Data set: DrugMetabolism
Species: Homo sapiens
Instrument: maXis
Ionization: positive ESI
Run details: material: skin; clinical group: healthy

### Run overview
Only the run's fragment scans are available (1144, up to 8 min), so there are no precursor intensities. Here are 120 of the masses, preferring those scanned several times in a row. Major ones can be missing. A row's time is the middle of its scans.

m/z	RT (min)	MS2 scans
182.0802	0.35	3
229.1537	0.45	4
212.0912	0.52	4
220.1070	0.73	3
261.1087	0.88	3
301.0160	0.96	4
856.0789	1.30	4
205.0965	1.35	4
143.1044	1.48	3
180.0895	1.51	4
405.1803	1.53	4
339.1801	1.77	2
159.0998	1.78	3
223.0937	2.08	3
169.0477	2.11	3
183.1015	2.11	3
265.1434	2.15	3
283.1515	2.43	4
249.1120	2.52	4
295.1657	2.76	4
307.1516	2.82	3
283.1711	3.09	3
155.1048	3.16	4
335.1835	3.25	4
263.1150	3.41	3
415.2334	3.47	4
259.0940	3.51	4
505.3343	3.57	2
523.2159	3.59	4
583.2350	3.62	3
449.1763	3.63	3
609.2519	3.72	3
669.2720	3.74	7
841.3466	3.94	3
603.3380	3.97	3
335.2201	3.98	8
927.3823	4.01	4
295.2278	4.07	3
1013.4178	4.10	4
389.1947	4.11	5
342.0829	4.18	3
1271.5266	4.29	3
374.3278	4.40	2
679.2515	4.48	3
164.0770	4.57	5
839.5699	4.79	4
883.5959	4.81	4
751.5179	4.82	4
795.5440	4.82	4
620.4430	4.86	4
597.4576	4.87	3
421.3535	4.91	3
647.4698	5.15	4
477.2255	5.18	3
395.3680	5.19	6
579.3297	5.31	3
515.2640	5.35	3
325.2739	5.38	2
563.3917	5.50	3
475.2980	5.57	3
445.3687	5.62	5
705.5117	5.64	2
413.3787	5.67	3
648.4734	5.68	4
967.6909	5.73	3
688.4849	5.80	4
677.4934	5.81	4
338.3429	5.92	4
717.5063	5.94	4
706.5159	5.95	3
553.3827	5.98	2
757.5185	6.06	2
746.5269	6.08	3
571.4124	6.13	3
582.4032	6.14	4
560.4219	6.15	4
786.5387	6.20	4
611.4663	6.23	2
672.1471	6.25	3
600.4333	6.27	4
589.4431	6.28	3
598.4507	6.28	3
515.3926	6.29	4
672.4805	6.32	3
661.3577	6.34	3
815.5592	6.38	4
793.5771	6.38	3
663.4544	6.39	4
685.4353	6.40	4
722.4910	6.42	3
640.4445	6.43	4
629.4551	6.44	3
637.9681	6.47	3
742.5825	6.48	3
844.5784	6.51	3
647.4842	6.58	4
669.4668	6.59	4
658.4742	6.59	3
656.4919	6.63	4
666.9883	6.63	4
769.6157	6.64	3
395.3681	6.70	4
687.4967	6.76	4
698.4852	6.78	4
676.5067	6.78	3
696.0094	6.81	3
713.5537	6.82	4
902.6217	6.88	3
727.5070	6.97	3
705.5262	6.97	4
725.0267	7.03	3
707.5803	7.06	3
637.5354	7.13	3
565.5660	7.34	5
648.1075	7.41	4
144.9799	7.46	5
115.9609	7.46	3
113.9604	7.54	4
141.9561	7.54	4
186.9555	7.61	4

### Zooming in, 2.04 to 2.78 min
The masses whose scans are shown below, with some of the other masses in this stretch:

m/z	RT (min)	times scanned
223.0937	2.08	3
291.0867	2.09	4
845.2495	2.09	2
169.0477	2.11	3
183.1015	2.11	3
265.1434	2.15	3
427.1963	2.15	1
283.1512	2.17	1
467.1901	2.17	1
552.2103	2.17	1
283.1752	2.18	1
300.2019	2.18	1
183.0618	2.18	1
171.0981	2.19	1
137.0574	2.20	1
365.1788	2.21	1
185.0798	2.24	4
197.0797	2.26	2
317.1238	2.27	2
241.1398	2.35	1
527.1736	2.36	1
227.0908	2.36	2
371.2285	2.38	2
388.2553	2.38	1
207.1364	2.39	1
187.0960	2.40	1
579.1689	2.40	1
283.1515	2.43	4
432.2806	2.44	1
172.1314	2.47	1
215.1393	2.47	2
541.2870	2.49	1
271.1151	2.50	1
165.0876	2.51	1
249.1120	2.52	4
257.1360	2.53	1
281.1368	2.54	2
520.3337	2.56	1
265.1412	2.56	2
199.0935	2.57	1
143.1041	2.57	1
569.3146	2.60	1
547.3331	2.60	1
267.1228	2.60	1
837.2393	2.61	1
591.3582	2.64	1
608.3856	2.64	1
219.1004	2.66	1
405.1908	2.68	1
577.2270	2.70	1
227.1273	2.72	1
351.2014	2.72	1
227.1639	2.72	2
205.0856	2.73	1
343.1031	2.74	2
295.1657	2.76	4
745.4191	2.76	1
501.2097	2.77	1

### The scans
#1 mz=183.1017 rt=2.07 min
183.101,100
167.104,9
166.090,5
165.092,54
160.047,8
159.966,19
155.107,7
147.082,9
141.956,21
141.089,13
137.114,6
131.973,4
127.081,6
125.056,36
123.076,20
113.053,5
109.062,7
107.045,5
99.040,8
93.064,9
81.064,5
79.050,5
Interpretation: Ion formula probably C10H15O3+.

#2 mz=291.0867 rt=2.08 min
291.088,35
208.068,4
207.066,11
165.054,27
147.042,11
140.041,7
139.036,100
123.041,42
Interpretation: The ion is C15H15O6+. This scan alone may not settle the call. Much of the strong signal is not assigned to this ion.

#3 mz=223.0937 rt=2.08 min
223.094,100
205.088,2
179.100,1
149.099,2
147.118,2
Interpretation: The ion is C10H16NaO4+. This scan alone may not settle the call.

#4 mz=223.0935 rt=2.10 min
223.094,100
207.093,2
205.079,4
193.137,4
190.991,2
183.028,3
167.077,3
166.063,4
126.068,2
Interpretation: Ion formula probably C10H16NaO4+. This scan alone may not settle the call.

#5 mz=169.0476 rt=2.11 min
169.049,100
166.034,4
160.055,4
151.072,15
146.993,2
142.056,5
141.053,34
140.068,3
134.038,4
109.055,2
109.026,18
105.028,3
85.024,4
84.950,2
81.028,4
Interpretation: The ion is C8H9O4+. This scan alone may not settle the call.

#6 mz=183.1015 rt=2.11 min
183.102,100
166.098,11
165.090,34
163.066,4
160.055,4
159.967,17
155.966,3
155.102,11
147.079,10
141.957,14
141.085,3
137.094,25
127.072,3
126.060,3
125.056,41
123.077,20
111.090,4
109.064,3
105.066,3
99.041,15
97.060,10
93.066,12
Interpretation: Ion formula probably C10H15O3+.

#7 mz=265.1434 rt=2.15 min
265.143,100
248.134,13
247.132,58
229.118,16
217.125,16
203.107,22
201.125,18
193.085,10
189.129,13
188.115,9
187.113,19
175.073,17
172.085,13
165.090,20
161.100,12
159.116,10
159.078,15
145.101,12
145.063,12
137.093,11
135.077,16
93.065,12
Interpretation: The ion is C15H21O4+.

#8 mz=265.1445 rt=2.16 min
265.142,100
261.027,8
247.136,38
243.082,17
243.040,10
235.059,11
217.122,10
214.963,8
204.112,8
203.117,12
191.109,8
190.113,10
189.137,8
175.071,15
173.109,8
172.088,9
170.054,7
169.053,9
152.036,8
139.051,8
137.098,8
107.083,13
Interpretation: The ion is C15H21O4+. This scan alone may not settle the call.

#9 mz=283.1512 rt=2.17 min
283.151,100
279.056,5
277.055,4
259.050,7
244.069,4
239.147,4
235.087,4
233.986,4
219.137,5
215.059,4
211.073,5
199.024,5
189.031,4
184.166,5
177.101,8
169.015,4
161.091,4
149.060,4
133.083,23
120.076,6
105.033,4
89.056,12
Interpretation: Ion formula probably C15H23O5+. This scan alone may not settle the call.

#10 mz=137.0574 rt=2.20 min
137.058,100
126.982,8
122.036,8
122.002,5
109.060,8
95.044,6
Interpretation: Ion formula probably C6H10NaO2+.

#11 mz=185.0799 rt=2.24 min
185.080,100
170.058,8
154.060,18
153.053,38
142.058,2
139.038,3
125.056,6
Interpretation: Likely 3,4,5-Trimethoxyphenol, COc1cc(O)cc(OC)c1OC or a close isomer (C9H12O4, [M+H]+). Likely class: Phenols. This scan alone may not settle the call.
Fragment ions: m/z 185.080 C9H13O4+ (precursor); m/z 153.053 C8H9O3+ loss of CH4O; m/z 139.038 C7H7O3+ loss of C2H6O
Structure candidates for C9H12O4 [M+H]+, most likely first: 3,4,5-Trimethoxyphenol, COc1cc(O)cc(OC)c1OC, p=0.31; 2,4,5-trimethoxyphenol, COc1cc(OC)c(OC)cc1O, p=0.14; 2,3,5-trimethoxyphenol, COc1cc(O)c(OC)c(OC)c1, p=0.04; 2,4,6-Trimethoxyphenol, COc1cc(OC)c(O)c(OC)c1, p=0.04; other, p=0.47

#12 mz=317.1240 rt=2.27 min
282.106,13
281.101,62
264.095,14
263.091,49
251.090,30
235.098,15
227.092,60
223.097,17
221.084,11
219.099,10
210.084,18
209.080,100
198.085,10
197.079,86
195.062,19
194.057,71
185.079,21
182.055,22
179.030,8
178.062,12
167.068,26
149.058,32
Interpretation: C14H21O8+; most likely C14H20O8 as [M+H]+. No structure assigned.
Fragment ions: m/z 281.101 C14H17O6+ loss of 2 H2O; m/z 263.091 C14H15O5+ loss of 3 H2O; m/z 251.090 C13H15O5+; m/z 227.092 C11H15O5+ loss of C3H6O3; m/z 223.097 C12H15O4+ loss of C2H6O4; m/z 219.099 C13H15O3+; m/z 209.080 C11H13O4+; m/z 197.079 C10H13O4+; m/z 185.079 C9H13O4+; m/z 167.068 C9H11O3+; m/z 149.058 C9H9O2+

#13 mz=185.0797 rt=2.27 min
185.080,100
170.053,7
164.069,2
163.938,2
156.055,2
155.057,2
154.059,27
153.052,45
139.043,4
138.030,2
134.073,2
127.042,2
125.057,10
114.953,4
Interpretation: The ion is C9H13O4+. This scan alone may not settle the call.

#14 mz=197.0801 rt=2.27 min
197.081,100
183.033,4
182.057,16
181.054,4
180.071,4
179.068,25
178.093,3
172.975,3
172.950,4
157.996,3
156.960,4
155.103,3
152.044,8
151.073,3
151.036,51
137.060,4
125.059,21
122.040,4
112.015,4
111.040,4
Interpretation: The ion is C10H13O4+. This scan alone may not settle the call.

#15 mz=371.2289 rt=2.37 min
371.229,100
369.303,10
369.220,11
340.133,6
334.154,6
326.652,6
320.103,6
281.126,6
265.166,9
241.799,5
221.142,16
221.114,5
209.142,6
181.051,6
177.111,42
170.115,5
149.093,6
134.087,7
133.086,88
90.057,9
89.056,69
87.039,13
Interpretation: Ion formula probably C16H35O9+.
Fragment ions: m/z 371.229 C16H35O9+ (precursor); m/z 265.166 C12H25O6+; m/z 177.111 C8H17O4+; m/z 133.086 C6H13O3+

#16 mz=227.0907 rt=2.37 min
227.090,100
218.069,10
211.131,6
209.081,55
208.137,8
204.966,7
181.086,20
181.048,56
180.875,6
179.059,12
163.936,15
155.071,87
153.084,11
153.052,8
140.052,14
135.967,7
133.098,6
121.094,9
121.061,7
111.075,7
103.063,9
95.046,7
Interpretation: C11H15O5+; most likely C11H14O5 as [M+H]+. No structure assigned.
Fragment ions: m/z 227.090 C11H15O5+ (precursor); m/z 209.081 C11H13O4+ loss of H2O; m/z 181.086 C10H13O3+ loss of CH2O2; m/z 181.048 C9H9O4+ loss of C2H6O; m/z 155.071 C8H11O3+ loss of C3H4O2; m/z 153.052 C8H9O3+ loss of C3H6O2
Structure candidates for C11H14O5 [M+H]+, most likely first: COc1cc(C(=O)CCO)cc(OC)c1O, p=0.32; other, p=0.68

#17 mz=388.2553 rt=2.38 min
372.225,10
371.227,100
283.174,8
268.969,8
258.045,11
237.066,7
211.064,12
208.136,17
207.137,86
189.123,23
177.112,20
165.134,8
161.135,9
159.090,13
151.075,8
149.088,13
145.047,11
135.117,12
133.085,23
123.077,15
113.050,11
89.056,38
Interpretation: Likely Octaethylene glycol, OCCOCCOCCOCCOCCOCCOCCOCCO (C16H34O9, [M+NH4]+). Likely class: Organooxygen compounds. This scan alone may not settle the call.
Fragment ions: m/z 372.225 C15H34NO9+ loss of CH4; m/z 371.227 C16H35O9+ loss of NH3; m/z 283.174 C12H27O7+ (piece *OCCOCCOCCOCCOCCOCCO); m/z 207.137 C13H19O2+; m/z 177.112 C8H17O4+ (piece *CCOCCOCCOCCO); m/z 151.075 C9H11O2+; m/z 135.117 C10H15+; m/z 133.085 C6H13O3+ (piece *CCOCCOCCO)
Structure candidates for C16H34O9 [M+NH4]+, most likely first: Octaethylene glycol, OCCOCCOCCOCCOCCOCCOCCOCCO, p=0.85; other, p=0.15

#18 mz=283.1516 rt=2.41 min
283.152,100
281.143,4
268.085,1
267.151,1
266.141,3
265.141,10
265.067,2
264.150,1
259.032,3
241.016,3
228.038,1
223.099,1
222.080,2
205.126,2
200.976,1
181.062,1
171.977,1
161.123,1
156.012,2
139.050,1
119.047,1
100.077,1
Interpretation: Ion formula probably C15H23O5+. This scan alone may not settle the call.

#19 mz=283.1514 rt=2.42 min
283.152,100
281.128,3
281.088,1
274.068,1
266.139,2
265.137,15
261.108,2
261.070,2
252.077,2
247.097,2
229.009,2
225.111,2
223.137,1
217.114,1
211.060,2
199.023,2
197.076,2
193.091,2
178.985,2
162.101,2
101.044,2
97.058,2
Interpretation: Ion formula probably C15H23O5+. This scan alone may not settle the call.

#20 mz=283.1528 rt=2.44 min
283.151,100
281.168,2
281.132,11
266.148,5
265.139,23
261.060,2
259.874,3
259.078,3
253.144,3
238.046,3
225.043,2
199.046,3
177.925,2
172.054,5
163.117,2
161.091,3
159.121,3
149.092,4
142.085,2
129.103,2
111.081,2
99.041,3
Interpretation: Mass differences fit H2O to 265.139. By mass alone: 129.103 C6H13N2O+. Candidate ion formulas, none certain: C11H19N6O3+ 0.34. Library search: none.

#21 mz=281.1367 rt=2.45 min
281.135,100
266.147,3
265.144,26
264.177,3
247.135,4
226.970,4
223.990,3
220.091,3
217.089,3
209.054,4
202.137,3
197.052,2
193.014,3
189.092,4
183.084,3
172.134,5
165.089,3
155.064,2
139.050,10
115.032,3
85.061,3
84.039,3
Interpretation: Ion formula probably C15H21O5+. This scan alone may not settle the call.

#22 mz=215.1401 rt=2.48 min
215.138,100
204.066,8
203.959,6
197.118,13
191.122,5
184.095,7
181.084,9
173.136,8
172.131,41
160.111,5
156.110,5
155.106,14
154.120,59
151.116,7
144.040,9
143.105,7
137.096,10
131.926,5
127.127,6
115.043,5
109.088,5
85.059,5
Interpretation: C10H19N2O3+; most likely C10H18N2O3 as [M+H]+. No structure assigned. This scan alone may not settle the call.
Fragment ions: m/z 215.138 C10H19N2O3+ (precursor); m/z 184.095 C9H14NO3+ loss of CH5N; m/z 172.131 C9H18NO2+ loss of HNCO; m/z 155.106 C9H15O2+ loss of CH4N2O; m/z 154.120 C9H16NO+ loss of CH3NO2; m/z 143.105 C8H15O2+ loss of C2H4N2O; m/z 137.096 C9H13O+ loss of CH6N2O2
Structure candidates for C10H18N2O3 [M+H]+, most likely first: Dethiobiotin, CC1NC(=O)NC1CCCCCC(=O)O, p=0.25; other, p=0.75

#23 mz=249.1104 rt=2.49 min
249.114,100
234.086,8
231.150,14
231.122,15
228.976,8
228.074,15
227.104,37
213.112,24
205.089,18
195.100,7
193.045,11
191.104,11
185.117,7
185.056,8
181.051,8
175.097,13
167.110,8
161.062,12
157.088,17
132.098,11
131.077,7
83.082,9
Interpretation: Ion formula probably C14H17O4+. This scan alone may not settle the call. Much of the strong signal is not assigned to this ion.

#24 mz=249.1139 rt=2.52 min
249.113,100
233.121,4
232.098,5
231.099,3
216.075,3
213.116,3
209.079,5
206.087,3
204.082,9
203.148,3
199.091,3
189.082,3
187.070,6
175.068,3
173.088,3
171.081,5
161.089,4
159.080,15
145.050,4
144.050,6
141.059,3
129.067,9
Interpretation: The ion is C14H17O4+. This scan alone may not settle the call.

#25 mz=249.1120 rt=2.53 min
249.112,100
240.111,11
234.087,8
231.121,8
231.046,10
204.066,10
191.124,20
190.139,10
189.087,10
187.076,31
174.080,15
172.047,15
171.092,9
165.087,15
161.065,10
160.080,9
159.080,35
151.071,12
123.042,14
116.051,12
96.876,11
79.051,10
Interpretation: The ion is C14H17O4+. This scan alone may not settle the call.

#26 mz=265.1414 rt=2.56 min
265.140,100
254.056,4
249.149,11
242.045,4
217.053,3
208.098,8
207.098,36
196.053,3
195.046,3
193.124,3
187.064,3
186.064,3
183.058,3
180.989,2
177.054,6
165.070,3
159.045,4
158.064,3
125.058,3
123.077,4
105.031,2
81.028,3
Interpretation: Ion formula probably C15H21O4+. This scan alone may not settle the call.
Fragment ions: m/z 265.140 C15H21O4+ (precursor); m/z 207.098 C12H15O3+ loss of C3H6O; m/z 177.054 C10H9O3+ loss of C5H12O; m/z 165.070 C13H9+; m/z 125.058 C7H9O2+

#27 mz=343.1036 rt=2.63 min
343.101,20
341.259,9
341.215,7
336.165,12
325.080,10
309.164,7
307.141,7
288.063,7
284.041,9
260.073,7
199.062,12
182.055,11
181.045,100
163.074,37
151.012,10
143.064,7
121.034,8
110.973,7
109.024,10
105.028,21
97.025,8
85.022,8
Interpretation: The ion is C15H19O9+. This scan alone may not settle the call. Much of the strong signal is not assigned to this ion.

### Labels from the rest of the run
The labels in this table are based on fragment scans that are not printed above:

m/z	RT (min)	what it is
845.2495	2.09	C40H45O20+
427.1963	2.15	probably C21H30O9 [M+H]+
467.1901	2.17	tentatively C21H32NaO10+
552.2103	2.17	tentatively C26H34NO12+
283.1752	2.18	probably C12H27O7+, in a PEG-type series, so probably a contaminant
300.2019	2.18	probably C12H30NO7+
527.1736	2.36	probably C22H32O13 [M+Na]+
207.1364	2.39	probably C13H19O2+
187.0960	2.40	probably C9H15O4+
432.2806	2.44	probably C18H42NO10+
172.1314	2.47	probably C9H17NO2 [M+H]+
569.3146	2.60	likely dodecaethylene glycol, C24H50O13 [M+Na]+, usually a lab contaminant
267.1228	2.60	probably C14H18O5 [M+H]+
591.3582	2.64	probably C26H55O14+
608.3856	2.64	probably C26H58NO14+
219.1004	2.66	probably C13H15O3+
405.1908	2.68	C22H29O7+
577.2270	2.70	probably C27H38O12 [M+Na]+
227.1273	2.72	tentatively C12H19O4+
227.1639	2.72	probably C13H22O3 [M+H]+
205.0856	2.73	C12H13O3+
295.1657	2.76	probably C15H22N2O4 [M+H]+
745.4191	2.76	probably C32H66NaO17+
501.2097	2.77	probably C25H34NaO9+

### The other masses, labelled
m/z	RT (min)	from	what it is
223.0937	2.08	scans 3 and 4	probably C10H16NaO4+
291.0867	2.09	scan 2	probably C15H15O6+ (the spectrum may be mixed)
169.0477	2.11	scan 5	probably C8H9O4+
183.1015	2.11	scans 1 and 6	tentatively C10H15O3+
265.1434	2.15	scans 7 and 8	probably C15H21O4+
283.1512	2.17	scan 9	tentatively C15H23O5+
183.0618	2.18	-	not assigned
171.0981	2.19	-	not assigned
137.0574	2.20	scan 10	tentatively C6H10NaO2+
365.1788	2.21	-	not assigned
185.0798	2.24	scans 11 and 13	likely 3,4,5-Trimethoxyphenol or an isomer, C9H12O4 [M+H]+
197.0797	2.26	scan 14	probably C10H13O4+
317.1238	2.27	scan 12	probably C14H20O8 [M+H]+
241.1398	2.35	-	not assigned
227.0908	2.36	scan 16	probably C11H14O5 [M+H]+
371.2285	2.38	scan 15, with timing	probably [M+H]+ of the molecule that gives 388.2553 (likely Octaethylene glycol), usually a lab contaminant
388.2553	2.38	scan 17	likely Octaethylene glycol, C16H34O9 [M+NH4]+, usually a lab contaminant
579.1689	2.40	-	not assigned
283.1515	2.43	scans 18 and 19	tentatively C15H23O5+
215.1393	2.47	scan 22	probably C10H18N2O3 [M+H]+
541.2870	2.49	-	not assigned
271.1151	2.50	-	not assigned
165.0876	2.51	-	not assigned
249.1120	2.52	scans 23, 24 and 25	tentatively C14H17O4+ (the spectrum may be mixed)
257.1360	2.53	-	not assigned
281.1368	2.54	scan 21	tentatively C15H21O5+
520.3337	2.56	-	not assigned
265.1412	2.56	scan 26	tentatively C15H21O4+
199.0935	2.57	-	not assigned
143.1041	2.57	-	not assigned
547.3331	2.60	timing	probably [M+H]+ of the molecule that gives 569.3146 (likely dodecaethylene glycol), usually a lab contaminant
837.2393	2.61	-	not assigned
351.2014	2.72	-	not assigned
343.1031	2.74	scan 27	probably C15H19O9+ (the spectrum may be mixed)

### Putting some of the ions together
- At 2.38 min, 2 masses probably come from one molecule, likely Octaethylene glycol (C16H34O9), usually a lab contaminant: 388.2553 [M+NH4]+ and 371.2285 [M+H]+.
- At 2.60 min, 2 masses probably come from one molecule, likely dodecaethylene glycol (C24H50O13), usually a lab contaminant: 569.3146 [M+Na]+ and 547.3331 [M+H]+.